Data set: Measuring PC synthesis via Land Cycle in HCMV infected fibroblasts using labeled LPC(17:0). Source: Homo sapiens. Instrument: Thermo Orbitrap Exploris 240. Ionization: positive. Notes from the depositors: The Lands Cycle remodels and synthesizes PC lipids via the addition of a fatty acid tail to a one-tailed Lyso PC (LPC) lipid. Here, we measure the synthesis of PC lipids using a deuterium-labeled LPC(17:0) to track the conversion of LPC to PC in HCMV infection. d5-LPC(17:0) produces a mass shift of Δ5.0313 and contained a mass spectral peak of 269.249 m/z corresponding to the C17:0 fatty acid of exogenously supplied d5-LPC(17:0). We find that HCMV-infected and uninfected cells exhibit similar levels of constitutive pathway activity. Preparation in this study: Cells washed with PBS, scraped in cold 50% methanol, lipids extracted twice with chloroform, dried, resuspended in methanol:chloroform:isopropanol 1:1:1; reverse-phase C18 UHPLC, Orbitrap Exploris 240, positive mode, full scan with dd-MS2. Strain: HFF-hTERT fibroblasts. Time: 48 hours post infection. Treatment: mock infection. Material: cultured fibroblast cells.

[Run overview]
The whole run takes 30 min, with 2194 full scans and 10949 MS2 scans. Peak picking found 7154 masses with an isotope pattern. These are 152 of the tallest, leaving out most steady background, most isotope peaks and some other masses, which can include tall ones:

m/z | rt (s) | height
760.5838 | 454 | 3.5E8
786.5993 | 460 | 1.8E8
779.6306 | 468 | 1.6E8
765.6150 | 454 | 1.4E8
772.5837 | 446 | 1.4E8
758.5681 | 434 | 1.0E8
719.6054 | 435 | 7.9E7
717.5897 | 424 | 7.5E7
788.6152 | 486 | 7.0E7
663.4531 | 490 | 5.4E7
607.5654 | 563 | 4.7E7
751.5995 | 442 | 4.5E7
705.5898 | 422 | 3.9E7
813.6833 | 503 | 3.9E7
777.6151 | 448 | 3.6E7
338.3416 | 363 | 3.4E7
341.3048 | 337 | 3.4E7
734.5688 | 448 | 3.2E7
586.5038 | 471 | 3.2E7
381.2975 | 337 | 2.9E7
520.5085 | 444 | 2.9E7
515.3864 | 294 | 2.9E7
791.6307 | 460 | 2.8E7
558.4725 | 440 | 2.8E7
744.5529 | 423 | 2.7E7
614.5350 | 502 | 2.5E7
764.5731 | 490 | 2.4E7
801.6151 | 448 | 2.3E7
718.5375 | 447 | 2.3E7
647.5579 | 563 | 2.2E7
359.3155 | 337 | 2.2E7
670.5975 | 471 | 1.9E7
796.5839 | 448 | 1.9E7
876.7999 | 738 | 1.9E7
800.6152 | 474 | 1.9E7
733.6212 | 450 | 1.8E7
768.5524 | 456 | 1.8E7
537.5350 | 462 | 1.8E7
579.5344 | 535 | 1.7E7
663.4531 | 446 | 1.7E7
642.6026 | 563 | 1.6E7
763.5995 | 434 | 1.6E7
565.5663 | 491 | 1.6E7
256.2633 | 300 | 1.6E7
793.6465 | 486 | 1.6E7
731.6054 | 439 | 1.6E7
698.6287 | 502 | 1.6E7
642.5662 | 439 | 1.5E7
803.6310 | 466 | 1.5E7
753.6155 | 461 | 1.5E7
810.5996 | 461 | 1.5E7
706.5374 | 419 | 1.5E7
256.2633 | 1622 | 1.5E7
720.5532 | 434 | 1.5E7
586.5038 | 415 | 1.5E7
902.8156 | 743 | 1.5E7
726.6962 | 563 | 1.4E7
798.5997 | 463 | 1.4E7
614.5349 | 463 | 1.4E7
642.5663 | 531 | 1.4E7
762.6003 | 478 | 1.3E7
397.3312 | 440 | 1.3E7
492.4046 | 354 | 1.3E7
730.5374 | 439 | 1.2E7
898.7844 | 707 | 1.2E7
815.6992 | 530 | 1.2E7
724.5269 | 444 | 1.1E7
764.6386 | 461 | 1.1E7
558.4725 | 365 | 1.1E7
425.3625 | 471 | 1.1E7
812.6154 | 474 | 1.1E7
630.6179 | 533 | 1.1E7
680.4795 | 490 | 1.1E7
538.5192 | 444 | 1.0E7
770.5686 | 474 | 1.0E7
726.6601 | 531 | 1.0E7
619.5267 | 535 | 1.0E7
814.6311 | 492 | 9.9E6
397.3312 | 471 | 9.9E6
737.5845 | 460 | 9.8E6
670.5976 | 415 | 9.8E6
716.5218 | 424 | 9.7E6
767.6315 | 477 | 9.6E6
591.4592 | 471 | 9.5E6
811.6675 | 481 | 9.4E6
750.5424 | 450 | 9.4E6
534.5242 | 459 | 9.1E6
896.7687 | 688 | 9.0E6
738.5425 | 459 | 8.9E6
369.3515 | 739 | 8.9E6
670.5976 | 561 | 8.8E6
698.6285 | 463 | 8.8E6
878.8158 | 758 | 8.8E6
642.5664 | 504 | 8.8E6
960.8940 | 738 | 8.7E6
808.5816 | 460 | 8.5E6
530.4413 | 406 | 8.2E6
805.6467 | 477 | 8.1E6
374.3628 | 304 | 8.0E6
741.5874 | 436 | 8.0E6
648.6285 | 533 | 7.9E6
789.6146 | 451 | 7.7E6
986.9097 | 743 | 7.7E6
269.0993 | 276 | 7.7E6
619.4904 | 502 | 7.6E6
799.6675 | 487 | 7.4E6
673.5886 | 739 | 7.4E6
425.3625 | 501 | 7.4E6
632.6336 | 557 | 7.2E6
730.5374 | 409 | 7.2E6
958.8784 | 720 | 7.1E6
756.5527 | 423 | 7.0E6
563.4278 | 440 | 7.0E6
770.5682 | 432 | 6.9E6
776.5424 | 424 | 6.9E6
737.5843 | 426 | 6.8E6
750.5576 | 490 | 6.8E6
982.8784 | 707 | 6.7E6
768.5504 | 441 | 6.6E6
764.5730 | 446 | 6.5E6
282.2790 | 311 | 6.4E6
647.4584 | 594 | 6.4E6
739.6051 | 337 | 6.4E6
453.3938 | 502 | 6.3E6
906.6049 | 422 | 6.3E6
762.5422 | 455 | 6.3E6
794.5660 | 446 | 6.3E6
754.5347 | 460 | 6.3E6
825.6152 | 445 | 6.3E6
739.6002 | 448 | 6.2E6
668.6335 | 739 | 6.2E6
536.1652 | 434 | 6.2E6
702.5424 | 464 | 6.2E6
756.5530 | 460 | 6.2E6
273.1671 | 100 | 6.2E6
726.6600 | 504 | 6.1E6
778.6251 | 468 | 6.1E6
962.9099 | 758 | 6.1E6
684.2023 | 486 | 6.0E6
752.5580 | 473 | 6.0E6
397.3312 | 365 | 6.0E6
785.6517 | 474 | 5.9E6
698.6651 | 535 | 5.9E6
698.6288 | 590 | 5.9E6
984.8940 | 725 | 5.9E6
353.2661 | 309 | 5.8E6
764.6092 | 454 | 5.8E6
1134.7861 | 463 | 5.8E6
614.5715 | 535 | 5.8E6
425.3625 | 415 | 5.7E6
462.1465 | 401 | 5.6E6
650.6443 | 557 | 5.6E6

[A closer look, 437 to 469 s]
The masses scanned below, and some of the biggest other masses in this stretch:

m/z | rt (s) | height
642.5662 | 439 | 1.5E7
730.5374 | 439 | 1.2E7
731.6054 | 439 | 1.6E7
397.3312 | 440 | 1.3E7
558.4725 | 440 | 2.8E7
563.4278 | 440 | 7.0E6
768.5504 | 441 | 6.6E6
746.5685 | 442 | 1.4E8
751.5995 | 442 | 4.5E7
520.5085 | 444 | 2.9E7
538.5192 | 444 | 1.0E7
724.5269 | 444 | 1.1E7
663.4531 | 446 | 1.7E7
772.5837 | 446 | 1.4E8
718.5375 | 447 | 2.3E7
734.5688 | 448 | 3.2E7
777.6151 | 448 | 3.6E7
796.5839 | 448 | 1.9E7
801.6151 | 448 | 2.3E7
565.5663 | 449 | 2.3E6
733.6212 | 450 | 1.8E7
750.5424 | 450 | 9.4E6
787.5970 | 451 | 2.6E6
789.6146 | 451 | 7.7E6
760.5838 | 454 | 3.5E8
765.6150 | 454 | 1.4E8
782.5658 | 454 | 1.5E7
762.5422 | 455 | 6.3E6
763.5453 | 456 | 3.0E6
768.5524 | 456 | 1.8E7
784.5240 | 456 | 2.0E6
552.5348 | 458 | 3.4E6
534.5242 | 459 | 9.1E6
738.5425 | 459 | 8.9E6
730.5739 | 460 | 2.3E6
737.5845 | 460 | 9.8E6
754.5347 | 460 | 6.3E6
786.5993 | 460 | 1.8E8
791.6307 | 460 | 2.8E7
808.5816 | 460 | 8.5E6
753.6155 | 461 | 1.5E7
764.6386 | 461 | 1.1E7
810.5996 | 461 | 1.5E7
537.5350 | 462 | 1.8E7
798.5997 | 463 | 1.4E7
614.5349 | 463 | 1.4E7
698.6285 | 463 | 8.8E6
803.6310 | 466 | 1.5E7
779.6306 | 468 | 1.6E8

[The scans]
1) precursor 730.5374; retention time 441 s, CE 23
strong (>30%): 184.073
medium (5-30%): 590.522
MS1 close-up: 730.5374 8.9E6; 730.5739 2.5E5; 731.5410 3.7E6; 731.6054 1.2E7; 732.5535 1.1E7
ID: [M+H]+ of PC 32:2, C40H76NO8P. Estimated probability 0.99.
Peak assignments: 184.073: C5H15NO4P+

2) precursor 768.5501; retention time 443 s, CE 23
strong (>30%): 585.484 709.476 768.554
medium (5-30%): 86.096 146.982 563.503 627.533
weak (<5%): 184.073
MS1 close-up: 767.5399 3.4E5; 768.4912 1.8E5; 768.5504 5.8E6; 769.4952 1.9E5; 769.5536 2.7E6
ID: [M+Na]+ of PC 33:1, C41H80NO8P. Estimated probability 0.91.
Peak assignments: 768.554: C41H80NNaO8P+ precursor | 709.476: C38H71NaO8P+ (C3H9N lost) | 627.533: C39H72NaO4+ | 585.484: C36H66NaO4+ | 146.982: C2H5NaO4P+ | 86.096: C5H12N+

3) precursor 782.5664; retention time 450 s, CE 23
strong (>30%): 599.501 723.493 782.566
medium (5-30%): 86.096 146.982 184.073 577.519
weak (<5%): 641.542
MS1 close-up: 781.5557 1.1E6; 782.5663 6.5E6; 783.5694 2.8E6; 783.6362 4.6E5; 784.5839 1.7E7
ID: [M+Na]+ of PC 34:1, C42H82NO8P. Estimated probability 0.94.
Peak assignments: 782.566: C42H82NNaO8P+ precursor | 723.493: C39H73NaO8P+ (C3H9N lost) | 599.501: C37H68NaO4+ | 577.519: C37H69O4+ | 146.982: C2H5NaO4P+ | 86.096: C5H12N+

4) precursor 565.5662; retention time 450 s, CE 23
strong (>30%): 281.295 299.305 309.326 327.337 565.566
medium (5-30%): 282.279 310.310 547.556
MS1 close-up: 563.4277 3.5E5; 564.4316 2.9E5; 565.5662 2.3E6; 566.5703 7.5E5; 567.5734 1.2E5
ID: [M+H]+ of C36H72N2O2; probably N-[2-(hexadecanoylamino)ethyl]octadecanamide, CCCCCCCCCCCCCCCCCC(=O)NCCNC(=O)CCCCCCCCCCCCCCC or a near isomer. Estimated probability 0.71.
Peak assignments: 565.566: C36H73N2O2+ precursor | 547.556: C36H71N2O+ (H2O lost) | 327.337: C20H43N2O+ | 310.310: C20H40NO+ | 309.326: C20H41N2+ | 299.305: C18H39N2O+ | 282.279: C18H36NO+ | 281.295: C18H37N2+

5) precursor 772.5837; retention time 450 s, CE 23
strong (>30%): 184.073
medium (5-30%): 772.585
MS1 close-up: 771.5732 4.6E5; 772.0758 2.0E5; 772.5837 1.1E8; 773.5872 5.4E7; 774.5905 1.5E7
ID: Ion C43H83NO8P+, likely [M+H]+ of C43H82NO8P; structure open. Estimated probability 0.81. Class: Glycerophospholipids. This scan alone may not settle the call.
Peak assignments: 772.585: C43H83NO8P+ precursor | 184.073: C5H15NO4P+

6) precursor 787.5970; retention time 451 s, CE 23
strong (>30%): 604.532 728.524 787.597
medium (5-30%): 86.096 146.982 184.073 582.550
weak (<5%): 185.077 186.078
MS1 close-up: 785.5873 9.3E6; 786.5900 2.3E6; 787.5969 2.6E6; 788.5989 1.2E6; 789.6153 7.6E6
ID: Mass differences fit C3H9N to 728.524. Formula: undetermined. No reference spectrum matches.

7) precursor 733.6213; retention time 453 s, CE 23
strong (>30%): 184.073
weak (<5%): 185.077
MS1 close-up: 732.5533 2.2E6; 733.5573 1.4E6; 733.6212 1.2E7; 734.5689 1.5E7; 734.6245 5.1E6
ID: Ion C41H86N2O6P+, likely [M+H]+ of C41H85N2O6P; structure open. Estimated probability 1.00.
Peak assignments: 184.073: C5H15NO4P+

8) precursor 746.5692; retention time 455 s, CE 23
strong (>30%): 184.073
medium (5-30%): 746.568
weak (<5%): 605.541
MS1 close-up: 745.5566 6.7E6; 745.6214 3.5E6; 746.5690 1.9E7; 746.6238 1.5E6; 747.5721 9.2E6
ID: Appears at about the same time as scan 2, and the two masses fit one molecule, C41H80NO8P, as [M+Na]+ there and [M+H]+ here. The ion is then C41H81NO8P+.
Peak assignments: 746.568: C41H81NO8P+ precursor | 184.073: C5H15NO4P+

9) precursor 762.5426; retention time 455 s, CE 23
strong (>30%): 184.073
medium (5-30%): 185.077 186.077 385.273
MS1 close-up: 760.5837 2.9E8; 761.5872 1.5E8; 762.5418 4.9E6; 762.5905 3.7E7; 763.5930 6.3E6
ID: Tentative composition C44H77NO7P+. Estimated probability 0.78. Class: Glycerophospholipids. The spectrum may be mixed.
Peak assignments: 385.273: C25H37O3+ | 184.073: C5H15NO4P+

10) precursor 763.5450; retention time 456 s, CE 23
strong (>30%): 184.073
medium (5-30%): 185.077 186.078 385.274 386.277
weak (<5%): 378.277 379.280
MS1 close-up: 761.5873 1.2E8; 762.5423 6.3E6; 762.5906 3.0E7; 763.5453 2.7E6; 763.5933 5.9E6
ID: Tentative composition C44H77NO7P+. Estimated probability 0.76. Class: Glycerophospholipids. What was isolated is the M+1 isotope of that ion. The spectrum may be mixed.

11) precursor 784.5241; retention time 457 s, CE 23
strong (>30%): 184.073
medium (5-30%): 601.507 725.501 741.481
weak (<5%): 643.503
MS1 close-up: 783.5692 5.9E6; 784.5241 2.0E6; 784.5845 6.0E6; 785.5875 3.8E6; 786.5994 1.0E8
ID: Likely the lipid PC 33:1 (C41H80NO8P, [M+K]+). This ion alone may not settle the call. Estimated probability 0.82. The spectrum may be mixed.
Peak assignments: 741.481: C39H75KO8P+ (C2H5N lost)

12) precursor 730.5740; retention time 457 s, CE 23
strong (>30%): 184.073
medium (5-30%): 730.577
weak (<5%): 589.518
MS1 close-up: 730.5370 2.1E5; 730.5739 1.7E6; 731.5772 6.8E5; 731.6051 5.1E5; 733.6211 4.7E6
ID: Ion C41H81NO7P+, likely [M+H]+ of C41H80NO7P; structure open. Estimated probability 0.98.
Peak assignments: 730.577: C41H81NO7P+ precursor | 184.073: C5H15NO4P+

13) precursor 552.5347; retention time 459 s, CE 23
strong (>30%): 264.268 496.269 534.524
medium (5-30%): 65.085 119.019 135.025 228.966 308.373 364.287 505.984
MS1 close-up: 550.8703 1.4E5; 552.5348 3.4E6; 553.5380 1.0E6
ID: A weak lead: Cer 35:1;O2, C35H69NO3, [M+H]+. This scan alone may not settle the call. Estimated probability 0.67.
Peak assignments: 534.524: C35H68NO2+ (H2O lost) | 264.268: C18H34N+

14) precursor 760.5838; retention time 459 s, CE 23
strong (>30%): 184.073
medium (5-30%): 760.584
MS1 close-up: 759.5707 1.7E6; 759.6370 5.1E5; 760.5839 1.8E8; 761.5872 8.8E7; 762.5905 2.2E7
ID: Comes out with scan 3, and the two masses fit one molecule, C42H82NO8P, as [M+Na]+ there and [M+H]+ here. The ion is then C42H83NO8P+.
Peak assignments: 760.584: C42H83NO8P+ precursor | 184.073: C5H15NO4P+

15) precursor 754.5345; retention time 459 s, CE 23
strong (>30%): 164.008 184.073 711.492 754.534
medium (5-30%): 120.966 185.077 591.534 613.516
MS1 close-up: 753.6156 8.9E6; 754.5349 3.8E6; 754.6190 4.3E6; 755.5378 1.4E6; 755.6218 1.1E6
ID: The ion is C40H78NNaO8P+. Estimated probability 0.95. Class: Glycerophospholipids.
Peak assignments: 754.534: C40H78NNaO8P+ precursor | 711.492: C38H73NaO8P+ (C2H5N lost) | 613.516: C38H70NaO4+ | 591.534: C38H71O4+ | 164.008: C2H8NNaO4P+

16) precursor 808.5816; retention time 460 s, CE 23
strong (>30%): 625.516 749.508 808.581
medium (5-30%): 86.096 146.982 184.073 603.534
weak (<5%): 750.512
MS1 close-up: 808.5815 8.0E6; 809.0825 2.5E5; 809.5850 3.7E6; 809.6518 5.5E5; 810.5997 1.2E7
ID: Tentative composition C44H84NNaO8P+. Estimated probability 0.77. Class: Glycerophospholipids.
Peak assignments: 808.581: C44H84NNaO8P+ precursor | 749.508: C41H75NaO8P+ (C3H9N lost) | 146.982: C2H5NaO4P+ | 86.096: C5H12N+

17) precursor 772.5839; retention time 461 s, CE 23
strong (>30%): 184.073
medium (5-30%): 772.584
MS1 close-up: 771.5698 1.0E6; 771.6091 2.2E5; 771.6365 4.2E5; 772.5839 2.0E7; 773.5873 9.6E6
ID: Tentative composition C43H83NO8P+.
Peak assignments: 772.584: C43H83NO8P+ precursor | 184.073: C5H15NO4P+

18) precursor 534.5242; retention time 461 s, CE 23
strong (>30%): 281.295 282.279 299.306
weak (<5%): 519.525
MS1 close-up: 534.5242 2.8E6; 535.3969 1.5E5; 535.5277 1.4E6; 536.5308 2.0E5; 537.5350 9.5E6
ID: Elutes with scan 13, and the two masses fit one molecule, C35H69NO3, as [M+H]+ there and [M+H-H2O]+ here. That would make the ion C35H68NO2+.

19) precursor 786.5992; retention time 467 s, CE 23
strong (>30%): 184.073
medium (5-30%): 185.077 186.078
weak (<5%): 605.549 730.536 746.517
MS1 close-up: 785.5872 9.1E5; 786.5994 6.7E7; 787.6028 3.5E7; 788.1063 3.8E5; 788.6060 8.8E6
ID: Fragments are those of a phosphatidylcholine. Mass fits PC 36:2, C44H84NO8P, as [M+H]+. Sum composition; the individual chains are not resolved.
Peak assignments: 730.536: C40H77NO8P+ (C4H8 lost) | 184.073: C5H15NO4P+

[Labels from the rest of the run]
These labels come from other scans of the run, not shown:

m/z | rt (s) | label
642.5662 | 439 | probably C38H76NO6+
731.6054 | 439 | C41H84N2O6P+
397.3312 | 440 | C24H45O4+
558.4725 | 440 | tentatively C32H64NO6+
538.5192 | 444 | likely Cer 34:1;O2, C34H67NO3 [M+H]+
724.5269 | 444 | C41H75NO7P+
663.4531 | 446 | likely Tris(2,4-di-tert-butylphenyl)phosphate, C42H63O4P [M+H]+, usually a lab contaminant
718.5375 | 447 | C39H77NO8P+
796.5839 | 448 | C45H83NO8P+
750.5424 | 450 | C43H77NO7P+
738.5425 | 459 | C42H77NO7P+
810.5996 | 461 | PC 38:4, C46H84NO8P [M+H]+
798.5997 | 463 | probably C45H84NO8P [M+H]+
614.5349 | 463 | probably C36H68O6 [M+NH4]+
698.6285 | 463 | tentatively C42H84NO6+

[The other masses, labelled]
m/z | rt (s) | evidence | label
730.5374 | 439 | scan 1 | PC 32:2, C40H76NO8P [M+H]+
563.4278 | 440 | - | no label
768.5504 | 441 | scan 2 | PC 33:1, C41H80NO8P [M+Na]+
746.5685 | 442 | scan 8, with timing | probably [M+H]+ of the molecule that gives 768.5504 (PC 33:1)
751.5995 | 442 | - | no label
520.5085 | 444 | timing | probably [M+H-H2O]+ of the molecule that gives 538.5192 (likely Cer 34:1;O2)
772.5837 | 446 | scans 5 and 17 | probably C43H82NO8P [M+H]+
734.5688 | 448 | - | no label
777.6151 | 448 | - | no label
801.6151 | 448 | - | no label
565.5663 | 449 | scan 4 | likely N-[2-(hexadecanoylamino)ethyl]octadecanamide or an isomer, C36H72N2O2 [M+H]+, usually a lab contaminant
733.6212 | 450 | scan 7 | probably C41H85N2O6P [M+H]+
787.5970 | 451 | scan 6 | no label
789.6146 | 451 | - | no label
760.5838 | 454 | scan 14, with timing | probably [M+H]+ of the molecule that gives 782.5658 (PC 34:1)
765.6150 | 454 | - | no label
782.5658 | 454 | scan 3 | PC 34:1, C42H82NO8P [M+Na]+
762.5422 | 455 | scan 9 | tentatively C44H77NO7P+ (the spectrum may be mixed)
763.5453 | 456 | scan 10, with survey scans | probably an isotope peak of 762.5422
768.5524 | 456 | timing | probably [M+Na]+ of the molecule that gives 784.5240 (likely PC 33:1)
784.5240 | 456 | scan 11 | likely PC 33:1, C41H80NO8P [M+K]+ (the spectrum may be mixed)
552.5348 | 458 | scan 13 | tentatively Cer 35:1;O2, C35H69NO3 [M+H]+
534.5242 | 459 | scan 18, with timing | probably [M+H-H2O]+ of the molecule that gives 552.5348 (tentatively Cer 35:1;O2)
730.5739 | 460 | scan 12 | probably C41H80NO7P [M+H]+
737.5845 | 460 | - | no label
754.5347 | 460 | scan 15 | C40H78NNaO8P+
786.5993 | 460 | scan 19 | PC 36:2, C44H84NO8P [M+H]+
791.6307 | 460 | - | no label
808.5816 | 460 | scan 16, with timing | probably [M+Na]+ of the molecule that gives 786.5993 (PC 36:2)
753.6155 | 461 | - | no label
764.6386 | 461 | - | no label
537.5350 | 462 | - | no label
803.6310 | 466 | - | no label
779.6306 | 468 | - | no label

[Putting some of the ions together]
- At 441 s, 2 masses probably come from one molecule, PC 33:1 (C41H80NO8P): 768.5504 [M+Na]+ and 746.5685 [M+H]+.
- At 444 s, 2 masses probably come from one molecule, likely Cer 34:1;O2 (C34H67NO3): 538.5192 [M+H]+ and 520.5085 [M+H-H2O]+.
- At 454 s, 2 masses probably come from one molecule, PC 34:1 (C42H82NO8P): 782.5658 [M+Na]+ and 760.5838 [M+H]+.
- At 456 s, 2 masses probably come from one molecule, likely PC 33:1 (C41H80NO8P): 784.5240 [M+K]+ and 768.5524 [M+Na]+.
- At 458 s, 2 masses probably come from one molecule, tentatively Cer 35:1;O2 (C35H69NO3): 552.5348 [M+H]+ and 534.5242 [M+H-H2O]+.
- At 460 s, 2 masses probably come from one molecule, PC 36:2 (C44H84NO8P): 786.5993 [M+H]+ and 808.5816 [M+Na]+.